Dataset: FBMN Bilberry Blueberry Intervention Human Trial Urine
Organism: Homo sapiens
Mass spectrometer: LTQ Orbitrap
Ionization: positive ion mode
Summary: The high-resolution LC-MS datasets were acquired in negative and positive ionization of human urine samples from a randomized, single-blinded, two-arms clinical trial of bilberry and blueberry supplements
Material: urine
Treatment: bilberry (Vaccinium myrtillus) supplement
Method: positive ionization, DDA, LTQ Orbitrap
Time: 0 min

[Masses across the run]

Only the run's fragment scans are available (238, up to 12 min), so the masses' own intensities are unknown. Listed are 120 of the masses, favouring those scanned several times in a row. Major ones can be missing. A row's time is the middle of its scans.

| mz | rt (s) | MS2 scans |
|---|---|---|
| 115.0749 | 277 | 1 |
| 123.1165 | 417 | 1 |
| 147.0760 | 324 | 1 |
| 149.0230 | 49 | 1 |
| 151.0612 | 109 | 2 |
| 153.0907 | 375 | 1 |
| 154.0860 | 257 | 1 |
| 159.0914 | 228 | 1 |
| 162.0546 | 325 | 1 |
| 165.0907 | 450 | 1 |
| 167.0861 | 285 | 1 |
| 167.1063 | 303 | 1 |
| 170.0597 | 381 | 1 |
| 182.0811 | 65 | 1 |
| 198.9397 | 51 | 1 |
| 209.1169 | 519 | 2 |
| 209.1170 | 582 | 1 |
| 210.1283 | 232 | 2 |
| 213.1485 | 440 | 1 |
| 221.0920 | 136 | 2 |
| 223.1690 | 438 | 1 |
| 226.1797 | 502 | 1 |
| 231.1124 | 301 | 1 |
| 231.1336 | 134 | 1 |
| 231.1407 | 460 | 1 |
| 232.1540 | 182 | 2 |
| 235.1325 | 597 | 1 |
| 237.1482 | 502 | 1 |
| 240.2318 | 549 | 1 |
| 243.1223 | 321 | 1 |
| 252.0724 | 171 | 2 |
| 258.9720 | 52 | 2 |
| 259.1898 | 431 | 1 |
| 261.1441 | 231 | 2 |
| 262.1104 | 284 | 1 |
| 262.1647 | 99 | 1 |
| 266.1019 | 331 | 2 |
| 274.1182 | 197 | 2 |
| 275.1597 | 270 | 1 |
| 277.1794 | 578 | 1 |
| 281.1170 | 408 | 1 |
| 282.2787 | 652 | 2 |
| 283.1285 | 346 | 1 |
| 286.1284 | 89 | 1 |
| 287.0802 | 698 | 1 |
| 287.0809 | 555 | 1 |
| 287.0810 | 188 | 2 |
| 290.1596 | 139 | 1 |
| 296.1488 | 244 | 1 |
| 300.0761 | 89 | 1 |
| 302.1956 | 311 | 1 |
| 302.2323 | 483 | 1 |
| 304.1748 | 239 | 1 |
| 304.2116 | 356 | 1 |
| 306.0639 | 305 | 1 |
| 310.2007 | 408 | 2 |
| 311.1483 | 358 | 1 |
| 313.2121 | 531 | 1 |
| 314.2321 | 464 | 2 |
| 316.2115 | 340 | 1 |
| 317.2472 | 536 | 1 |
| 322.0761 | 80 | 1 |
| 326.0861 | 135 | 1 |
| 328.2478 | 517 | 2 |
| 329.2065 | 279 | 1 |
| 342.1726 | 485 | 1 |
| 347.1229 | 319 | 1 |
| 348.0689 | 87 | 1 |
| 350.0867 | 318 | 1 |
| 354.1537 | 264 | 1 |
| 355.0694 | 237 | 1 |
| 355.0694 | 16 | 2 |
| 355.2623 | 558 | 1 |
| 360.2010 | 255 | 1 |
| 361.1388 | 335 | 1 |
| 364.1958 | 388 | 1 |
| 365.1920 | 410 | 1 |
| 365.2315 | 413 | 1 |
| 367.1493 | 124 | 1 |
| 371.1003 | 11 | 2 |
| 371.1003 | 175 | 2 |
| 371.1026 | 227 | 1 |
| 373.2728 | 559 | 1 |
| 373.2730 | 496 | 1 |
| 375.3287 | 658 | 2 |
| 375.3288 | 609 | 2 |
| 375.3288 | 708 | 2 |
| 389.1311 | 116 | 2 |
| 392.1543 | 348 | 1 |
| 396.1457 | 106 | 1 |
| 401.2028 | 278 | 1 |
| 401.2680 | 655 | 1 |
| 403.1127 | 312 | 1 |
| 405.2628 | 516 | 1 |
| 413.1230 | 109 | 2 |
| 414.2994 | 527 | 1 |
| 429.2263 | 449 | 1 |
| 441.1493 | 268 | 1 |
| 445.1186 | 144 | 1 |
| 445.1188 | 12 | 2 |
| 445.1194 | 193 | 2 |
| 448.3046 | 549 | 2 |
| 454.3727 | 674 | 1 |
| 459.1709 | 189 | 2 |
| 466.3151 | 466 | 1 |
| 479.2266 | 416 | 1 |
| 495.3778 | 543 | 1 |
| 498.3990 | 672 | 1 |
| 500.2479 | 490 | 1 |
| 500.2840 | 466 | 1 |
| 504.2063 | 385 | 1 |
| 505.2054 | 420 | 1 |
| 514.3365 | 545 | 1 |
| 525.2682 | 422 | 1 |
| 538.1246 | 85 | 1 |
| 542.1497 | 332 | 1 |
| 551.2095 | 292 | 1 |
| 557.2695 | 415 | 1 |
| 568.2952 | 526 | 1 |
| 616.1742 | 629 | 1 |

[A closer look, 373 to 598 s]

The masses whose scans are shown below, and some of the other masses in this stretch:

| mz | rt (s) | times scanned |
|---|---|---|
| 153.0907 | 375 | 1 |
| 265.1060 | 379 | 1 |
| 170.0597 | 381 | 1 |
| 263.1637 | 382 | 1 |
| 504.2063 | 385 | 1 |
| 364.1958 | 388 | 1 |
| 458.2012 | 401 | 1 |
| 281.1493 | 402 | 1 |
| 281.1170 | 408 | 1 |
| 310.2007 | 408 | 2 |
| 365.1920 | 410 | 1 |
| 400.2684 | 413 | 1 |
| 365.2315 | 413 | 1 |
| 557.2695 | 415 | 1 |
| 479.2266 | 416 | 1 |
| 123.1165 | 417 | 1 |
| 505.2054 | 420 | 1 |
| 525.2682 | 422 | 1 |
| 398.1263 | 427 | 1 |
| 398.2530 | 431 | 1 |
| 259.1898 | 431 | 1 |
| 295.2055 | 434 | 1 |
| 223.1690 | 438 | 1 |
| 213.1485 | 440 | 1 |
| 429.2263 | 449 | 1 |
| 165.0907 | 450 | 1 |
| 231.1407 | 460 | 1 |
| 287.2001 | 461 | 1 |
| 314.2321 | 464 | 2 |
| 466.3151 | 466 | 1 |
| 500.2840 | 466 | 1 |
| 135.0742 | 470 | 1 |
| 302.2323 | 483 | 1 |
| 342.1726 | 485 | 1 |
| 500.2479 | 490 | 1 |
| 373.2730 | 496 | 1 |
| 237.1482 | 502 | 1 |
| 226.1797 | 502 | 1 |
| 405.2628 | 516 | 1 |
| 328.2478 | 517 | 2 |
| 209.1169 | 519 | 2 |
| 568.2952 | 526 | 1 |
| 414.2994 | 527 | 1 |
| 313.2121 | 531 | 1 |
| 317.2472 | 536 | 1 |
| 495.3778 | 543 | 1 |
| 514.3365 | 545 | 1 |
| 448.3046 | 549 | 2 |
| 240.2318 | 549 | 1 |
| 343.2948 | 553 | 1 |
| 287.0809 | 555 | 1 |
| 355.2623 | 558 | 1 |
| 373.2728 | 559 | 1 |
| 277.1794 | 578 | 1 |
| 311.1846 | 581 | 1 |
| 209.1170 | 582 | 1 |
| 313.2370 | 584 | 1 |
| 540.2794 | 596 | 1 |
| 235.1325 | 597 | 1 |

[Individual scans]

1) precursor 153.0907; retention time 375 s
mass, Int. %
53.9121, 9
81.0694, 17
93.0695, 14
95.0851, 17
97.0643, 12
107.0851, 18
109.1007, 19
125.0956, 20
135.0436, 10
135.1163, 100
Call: The ion is C9H13O2+.
Peak assignments:
m/z 125.0956 C8H13O+ loss of CO
m/z 109.1007 C8H13+ loss of CO2
m/z 107.0851 C8H11+ loss of CH2O2
m/z 97.0643 C6H9O+ loss of C3H4O
m/z 95.0851 C7H11+ loss of C2H2O2
m/z 93.0695 C7H9+ loss of C2H4O2
m/z 81.0694 C6H9+ loss of C3H4O2

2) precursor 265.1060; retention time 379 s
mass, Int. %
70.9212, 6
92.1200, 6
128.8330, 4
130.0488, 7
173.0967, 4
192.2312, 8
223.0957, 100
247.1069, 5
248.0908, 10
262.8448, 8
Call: Ion formula probably C14H17O5+. This scan alone may not settle the call.
Peak assignments:
m/z 223.0957 C12H15O4+ loss of C2H2O
m/z 173.0967 C12H13O+ loss of C2H4O4

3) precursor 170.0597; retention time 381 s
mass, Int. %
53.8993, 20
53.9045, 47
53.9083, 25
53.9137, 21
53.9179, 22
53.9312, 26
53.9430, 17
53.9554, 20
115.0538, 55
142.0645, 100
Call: The ion is C11H8NO+. Much of the strong signal is not assigned to this ion.

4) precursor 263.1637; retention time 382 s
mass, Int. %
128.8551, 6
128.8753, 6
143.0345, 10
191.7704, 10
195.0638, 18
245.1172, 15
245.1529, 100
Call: The ion is C16H23O3+.
Peak assignments:
m/z 245.1529 C16H21O2+ loss of H2O

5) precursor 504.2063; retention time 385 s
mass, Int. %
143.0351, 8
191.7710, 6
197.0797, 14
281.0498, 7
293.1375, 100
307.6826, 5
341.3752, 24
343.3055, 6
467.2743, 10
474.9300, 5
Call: Ion formula probably C22H34NO12+.
Peak assignments:
m/z 293.1375 C16H21O5+
m/z 281.0498 C9H13O10+
m/z 197.0797 C10H13O4+

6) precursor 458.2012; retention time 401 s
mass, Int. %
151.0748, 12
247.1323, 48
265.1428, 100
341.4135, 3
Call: C21H32NO10+; most likely C21H28O10 as [M+NH4]+. No structure assigned. Likely class: Organooxygen compounds.
Peak assignments:
m/z 265.1428 C15H21O4+ loss of C6H11NO6
m/z 247.1323 C15H19O3+
m/z 151.0748 C9H11O2+
Possible structures for C21H28O10 [M+NH4]+ (probability):
gamma-CEHC glucuronide, Cc1c(OC2OC(C(=O)O)C(O)C(O)C2O)cc2c(c1C)OC(C)(CCC(=O)O)CC2 (20%)
none of these (80%)

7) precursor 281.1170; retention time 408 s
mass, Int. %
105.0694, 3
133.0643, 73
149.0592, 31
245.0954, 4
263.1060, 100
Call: The ion is C18H17O3+. Likely class: Furanoid lignans.
Peak assignments:
m/z 263.1060 C18H15O2+ loss of H2O
m/z 245.0954 C18H13O+ loss of 2 H2O
m/z 149.0592 C9H9O2+ loss of C9H8O
m/z 133.0643 C9H9O+ loss of C9H8O2

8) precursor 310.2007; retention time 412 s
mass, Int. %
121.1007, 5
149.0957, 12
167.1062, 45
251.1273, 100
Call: The ion is C17H28NO4+.
Peak assignments:
m/z 251.1273 C14H19O4+ loss of C3H9N
m/z 167.1062 C10H15O2+ loss of C7H13NO2
m/z 149.0957 C10H13O+ loss of C7H15NO3
m/z 121.1007 C9H13+ loss of C8H15NO4

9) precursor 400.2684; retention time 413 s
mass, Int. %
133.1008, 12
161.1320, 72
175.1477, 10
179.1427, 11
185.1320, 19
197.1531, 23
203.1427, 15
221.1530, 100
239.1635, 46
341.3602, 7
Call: The ion is C21H38NO6+.
Peak assignments:
m/z 239.1635 C14H23O3+ loss of C7H15NO3
m/z 221.1530 C14H21O2+ loss of C7H17NO4
m/z 203.1427 C14H19O+
m/z 197.1531 C12H21O2+
m/z 185.1320 C14H17+
m/z 179.1427 C12H19O+
m/z 175.1477 C13H19+
m/z 161.1320 C12H17+
m/z 133.1008 C10H13+

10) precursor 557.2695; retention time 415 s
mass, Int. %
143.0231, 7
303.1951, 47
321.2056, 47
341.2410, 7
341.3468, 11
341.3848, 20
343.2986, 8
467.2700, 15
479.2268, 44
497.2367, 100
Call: Candidate ion formulas, none certain: C26H41N2O11+, score 0.24.

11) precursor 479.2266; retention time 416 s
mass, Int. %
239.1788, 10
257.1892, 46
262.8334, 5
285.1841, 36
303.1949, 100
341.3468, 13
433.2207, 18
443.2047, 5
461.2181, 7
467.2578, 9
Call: The ion is C25H35O9+.
Peak assignments:
m/z 443.2047 C25H31O7+ loss of 2 H2O
m/z 433.2207 C24H33O7+ loss of CH2O2
m/z 303.1949 C19H27O3+ loss of C6H8O6
m/z 285.1841 C19H25O2+ loss of C6H10O7
m/z 257.1892 C18H25O+
m/z 239.1788 C18H23+
Possible structures for C25H34O9 [M+H]+ (probability):
4-Hadg, CC12CCC3C(CCC4=C(OC5OC(C(=O)O)C(O)C(O)C5O)C(=O)CCC43C)C1CCC2=O (20%)
none of these (80%)

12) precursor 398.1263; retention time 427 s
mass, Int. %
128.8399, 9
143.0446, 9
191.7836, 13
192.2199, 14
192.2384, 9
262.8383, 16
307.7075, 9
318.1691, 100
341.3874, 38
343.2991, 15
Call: Mass differences fit SO3 to 318.1691.

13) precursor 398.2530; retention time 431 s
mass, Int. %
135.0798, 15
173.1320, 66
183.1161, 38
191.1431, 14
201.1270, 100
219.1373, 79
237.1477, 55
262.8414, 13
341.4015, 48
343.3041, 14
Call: The ion is C21H36NO6+.
Peak assignments:
m/z 237.1477 C14H21O3+ loss of C7H15NO3
m/z 219.1373 C14H19O2+ loss of C7H17NO4
m/z 201.1270 C14H17O+
m/z 191.1431 C13H19O+
m/z 183.1161 C14H15+
m/z 173.1320 C13H17+
m/z 135.0798 C9H11O+

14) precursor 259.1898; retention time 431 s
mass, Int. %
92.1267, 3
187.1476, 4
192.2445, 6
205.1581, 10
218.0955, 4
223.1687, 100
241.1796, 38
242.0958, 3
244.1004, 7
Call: Tentatively Tetradecanedioic acid, O=C(O)CCCCCCCCCCCCC(=O)O or a related isomer (C14H26O4, [M+H]+).
Peak assignments:
m/z 241.1796 C14H25O3+ loss of H2O
m/z 223.1687 C14H23O2+ loss of 2 H2O
m/z 205.1581 C14H21O+ loss of 3 H2O
Possible structures for C14H26O4 [M+H]+ (probability):
Tetradecanedioic acid, O=C(O)CCCCCCCCCCCCC(=O)O (32%)
14-hydroxy-11-oxotetradecanoic acid, O=C(O)CCCCCCCCCC(=O)CCCO (3%)
none of these (65%)

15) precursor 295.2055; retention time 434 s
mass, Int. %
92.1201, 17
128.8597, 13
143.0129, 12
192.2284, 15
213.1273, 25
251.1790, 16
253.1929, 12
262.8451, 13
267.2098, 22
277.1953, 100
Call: Ion formula probably C21H27O+.
Peak assignments:
m/z 277.1953 C21H25+ loss of H2O
m/z 267.2098 C20H27+ loss of CO
m/z 251.1790 C19H23+ loss of C2H4O
m/z 213.1273 C15H17O+ loss of C6H10

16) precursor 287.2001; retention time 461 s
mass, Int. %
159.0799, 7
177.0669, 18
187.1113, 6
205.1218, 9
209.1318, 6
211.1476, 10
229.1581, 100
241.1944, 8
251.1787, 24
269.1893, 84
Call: The ion is C19H27O2+.
Peak assignments:
m/z 269.1893 C19H25O+ loss of H2O
m/z 251.1787 C19H23+ loss of 2 H2O
m/z 241.1944 C18H25+ loss of CH2O2
m/z 229.1581 C16H21O+ loss of C3H6O
m/z 211.1476 C16H19+ loss of C3H8O2
m/z 209.1318 C16H17+
m/z 205.1218 C13H17O2+ loss of C6H10
m/z 187.1113 C13H15O+ loss of C6H12O
m/z 159.0799 C11H11O+ loss of C8H16O

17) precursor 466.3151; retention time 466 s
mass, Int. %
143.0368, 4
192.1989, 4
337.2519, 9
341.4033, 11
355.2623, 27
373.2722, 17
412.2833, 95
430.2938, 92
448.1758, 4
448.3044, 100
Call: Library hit: glycocholic acid; C26H43NO6; [M+H]+; CC(CCC(O)=NCC(=O)O)C1CCC2C3C(O)CC4CC(O)CCC4(C)C3CC(O)C12C. Regioisomers cannot be ruled out by MS2.
Peak assignments:
m/z 448.3044 C26H42NO5+ loss of H2O
m/z 430.2938 C26H40NO4+ loss of 2 H2O
m/z 412.2833 C26H38NO3+ loss of 3 H2O
m/z 373.2722 C24H37O3+ loss of C2H7NO3
m/z 355.2623 C24H35O2+
m/z 337.2519 C24H33O+

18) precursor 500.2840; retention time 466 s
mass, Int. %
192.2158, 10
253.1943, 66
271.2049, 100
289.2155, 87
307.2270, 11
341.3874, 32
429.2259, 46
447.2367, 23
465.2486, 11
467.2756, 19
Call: C25H42NO9+; most likely C25H38O9 as [M+NH4]+. No structure assigned.
Peak assignments:
m/z 465.2486 C25H37O8+ loss of H2O + NH3
m/z 447.2367 C25H35O7+ loss of 2 H2O + NH3
m/z 429.2259 C25H33O6+
m/z 307.2270 C19H31O3+ loss of C6H11NO6
m/z 289.2155 C19H29O2+
m/z 271.2049 C19H27O+
m/z 253.1943 C19H25+
Possible structures for C25H38O9 [M+NH4]+ (probability):
11-beta-hydroxyandrosterone-3-glucuronide, CC12CC(O)C3C(CCC4CC(OC5OC(C(=O)O)C(O)C(O)C5O)CCC43C)C1CCC2=O (37%)
CC12CCC3C(CCC4CC(OC5OC(C(=O)O)C(O)C(O)C5O)CC(O)C43C)C1CCC2=O (5%)
CC12CC(O)C3C(CCC4CC(OC(=O)C(O)C(O)C(O)C(O)C=O)CCC43C)C1CCC2=O (5%)
none of these (53%)

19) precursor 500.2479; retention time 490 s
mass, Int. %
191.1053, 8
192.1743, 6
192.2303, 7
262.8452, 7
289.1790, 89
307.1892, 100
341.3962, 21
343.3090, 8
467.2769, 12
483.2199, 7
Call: C24H38NO10+; most likely C24H34O10 as [M+NH4]+. No structure assigned.
Peak assignments:
m/z 483.2199 C24H35O10+ loss of NH3
m/z 307.1892 C18H27O4+ loss of C6H11NO6
m/z 289.1790 C18H25O3+
m/z 192.1743 C13H22N+
m/z 191.1053 C12H15O2+

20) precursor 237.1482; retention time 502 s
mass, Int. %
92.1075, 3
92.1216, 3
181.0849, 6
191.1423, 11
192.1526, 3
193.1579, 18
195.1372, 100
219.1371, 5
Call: The ion is C14H21O3+.
Peak assignments:
m/z 219.1371 C14H19O2+ loss of H2O
m/z 195.1372 C12H19O2+ loss of C2H2O
m/z 193.1579 C13H21O+ loss of CO2
m/z 191.1423 C13H19O+ loss of CH2O2
m/z 181.0849 C10H13O3+ loss of C4H8

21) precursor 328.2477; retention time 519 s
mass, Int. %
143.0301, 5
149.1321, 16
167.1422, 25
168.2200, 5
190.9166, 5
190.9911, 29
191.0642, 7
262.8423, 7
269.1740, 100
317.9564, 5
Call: The ion is C18H34NO4+. This scan alone may not settle the call.
Peak assignments:
m/z 269.1740 C15H25O4+ loss of C3H9N
m/z 167.1422 C11H19O+ loss of C7H15NO3
m/z 149.1321 C11H17+ loss of C7H17NO4

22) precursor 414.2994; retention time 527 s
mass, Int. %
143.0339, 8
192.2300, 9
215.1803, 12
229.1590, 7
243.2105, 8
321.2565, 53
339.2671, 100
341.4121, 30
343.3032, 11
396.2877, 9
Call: The ion is C26H40NO3+.
Peak assignments:
m/z 396.2877 C26H38NO2+ loss of H2O
m/z 339.2671 C24H35O+ loss of C2H5NO2
m/z 321.2565 C24H33+ loss of C2H7NO3
m/z 243.2105 C18H27+ loss of C8H13NO3
m/z 229.1590 C16H21O+ loss of C10H19NO2

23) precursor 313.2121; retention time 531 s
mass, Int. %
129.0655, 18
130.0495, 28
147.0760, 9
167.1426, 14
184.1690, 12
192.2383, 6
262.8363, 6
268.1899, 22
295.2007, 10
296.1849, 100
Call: C16H29N2O4+; most likely C16H28N2O4 as [M+H]+. No structure assigned.
Peak assignments:
m/z 296.1849 C16H26NO4+ loss of NH3
m/z 295.2007 C16H27N2O3+ loss of H2O
m/z 268.1899 C15H26NO3+ loss of CH3NO
m/z 184.1690 C11H22NO+ loss of C5H7NO3
m/z 167.1426 C11H19O+ loss of C5H10N2O3
m/z 147.0760 C5H11N2O3+ loss of C11H18O
m/z 130.0495 C5H8NO3+ loss of C11H21NO
m/z 129.0655 C5H9N2O2+ loss of C11H20O2

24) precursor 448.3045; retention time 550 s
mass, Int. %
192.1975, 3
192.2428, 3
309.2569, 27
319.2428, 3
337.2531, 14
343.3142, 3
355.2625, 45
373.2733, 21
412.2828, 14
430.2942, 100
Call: The ion is C26H42NO5+.
Peak assignments:
m/z 430.2942 C26H40NO4+ loss of H2O
m/z 412.2828 C26H38NO3+ loss of 2 H2O
m/z 373.2733 C24H37O3+ loss of C2H5NO2
m/z 355.2625 C24H35O2+ loss of C2H7NO3
m/z 337.2531 C24H33O+
m/z 309.2569 C23H33+ loss of C3H9NO5

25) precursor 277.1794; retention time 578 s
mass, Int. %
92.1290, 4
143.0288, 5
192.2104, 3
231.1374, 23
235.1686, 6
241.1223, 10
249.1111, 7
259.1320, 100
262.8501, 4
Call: Ion formula probably C17H25O3+. This scan alone may not settle the call. Much of the strong signal is not assigned to this ion.

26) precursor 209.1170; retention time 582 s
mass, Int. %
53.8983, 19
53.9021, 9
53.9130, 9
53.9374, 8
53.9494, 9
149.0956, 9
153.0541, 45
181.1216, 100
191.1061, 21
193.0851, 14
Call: C12H17O3+; most likely C12H16O3 as [M+H]+. No structure assigned.
Peak assignments:
m/z 193.0851 C11H13O3+ loss of CH4
m/z 191.1061 C12H15O2+ loss of H2O
m/z 181.1216 C11H17O2+ loss of CO
m/z 153.0541 C8H9O3+ loss of C4H8
m/z 149.0956 C10H13O+ loss of C2H4O2

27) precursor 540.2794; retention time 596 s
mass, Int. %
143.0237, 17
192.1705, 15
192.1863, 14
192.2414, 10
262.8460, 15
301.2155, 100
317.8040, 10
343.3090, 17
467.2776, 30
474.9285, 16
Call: Ion formula probably C27H42NO10+.
Peak assignments:
m/z 301.2155 C20H29O2+

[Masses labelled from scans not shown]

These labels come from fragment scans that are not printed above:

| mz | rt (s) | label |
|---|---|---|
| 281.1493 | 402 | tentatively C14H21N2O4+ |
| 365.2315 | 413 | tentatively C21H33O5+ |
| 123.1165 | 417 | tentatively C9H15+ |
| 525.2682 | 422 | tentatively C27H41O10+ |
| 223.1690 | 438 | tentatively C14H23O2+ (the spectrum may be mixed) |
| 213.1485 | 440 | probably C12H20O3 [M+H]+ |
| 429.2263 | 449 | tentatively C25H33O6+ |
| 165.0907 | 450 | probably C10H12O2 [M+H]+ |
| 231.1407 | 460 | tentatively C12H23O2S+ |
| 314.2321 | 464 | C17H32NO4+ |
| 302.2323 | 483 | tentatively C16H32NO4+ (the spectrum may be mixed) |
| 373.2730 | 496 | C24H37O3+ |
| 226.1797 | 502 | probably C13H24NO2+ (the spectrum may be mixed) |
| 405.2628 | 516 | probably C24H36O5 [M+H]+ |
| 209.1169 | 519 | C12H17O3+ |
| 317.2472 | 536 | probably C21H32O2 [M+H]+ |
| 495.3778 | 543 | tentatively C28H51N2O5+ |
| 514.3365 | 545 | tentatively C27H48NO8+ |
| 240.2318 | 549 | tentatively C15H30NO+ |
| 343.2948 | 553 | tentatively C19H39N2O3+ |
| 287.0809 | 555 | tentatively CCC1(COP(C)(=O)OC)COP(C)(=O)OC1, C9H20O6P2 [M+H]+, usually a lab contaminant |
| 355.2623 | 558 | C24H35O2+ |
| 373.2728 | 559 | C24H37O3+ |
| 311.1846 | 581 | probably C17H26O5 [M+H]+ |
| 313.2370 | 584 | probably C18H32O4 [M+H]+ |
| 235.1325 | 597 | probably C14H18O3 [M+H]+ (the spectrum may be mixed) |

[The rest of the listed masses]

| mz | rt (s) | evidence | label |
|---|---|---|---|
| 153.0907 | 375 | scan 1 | C9H13O2+ |
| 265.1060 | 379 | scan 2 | tentatively C14H17O5+ |
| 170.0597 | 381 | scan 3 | probably C11H8NO+ (the spectrum may be mixed) |
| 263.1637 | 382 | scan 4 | C16H23O3+ |
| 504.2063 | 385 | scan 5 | tentatively C22H34NO12+ |
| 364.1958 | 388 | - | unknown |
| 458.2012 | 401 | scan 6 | probably C21H28O10 [M+NH4]+ |
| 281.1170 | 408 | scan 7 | C18H17O3+ |
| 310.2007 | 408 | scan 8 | C17H28NO4+ |
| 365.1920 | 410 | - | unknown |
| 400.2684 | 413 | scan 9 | C21H38NO6+ |
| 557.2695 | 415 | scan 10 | unknown |
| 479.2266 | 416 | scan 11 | C25H35O9+ |
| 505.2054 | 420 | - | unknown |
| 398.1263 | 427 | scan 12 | unknown |
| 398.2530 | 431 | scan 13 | C21H36NO6+ |
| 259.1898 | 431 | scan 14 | tentatively Tetradecanedioic acid or an isomer, C14H26O4 [M+H]+ |
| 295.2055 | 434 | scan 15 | tentatively C21H27O+ |
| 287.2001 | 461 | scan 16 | C19H27O2+ |
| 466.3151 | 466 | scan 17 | putatively glycocholic acid, C26H43NO6 [M+H]+ |
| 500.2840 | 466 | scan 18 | probably C25H38O9 [M+NH4]+ |
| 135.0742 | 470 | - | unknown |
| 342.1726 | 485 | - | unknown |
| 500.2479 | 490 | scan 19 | probably C24H34O10 [M+NH4]+ |
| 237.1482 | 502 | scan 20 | C14H21O3+ |
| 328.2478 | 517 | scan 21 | probably C18H34NO4+ |
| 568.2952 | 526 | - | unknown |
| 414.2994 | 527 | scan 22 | C26H40NO3+ |
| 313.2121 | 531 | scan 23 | probably C16H28N2O4 [M+H]+ |
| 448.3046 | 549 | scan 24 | C26H42NO5+ |
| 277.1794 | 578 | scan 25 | tentatively C17H25O3+ (the spectrum may be mixed) |
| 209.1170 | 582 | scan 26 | probably C12H16O3 [M+H]+ |
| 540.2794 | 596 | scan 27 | tentatively C27H42NO10+ |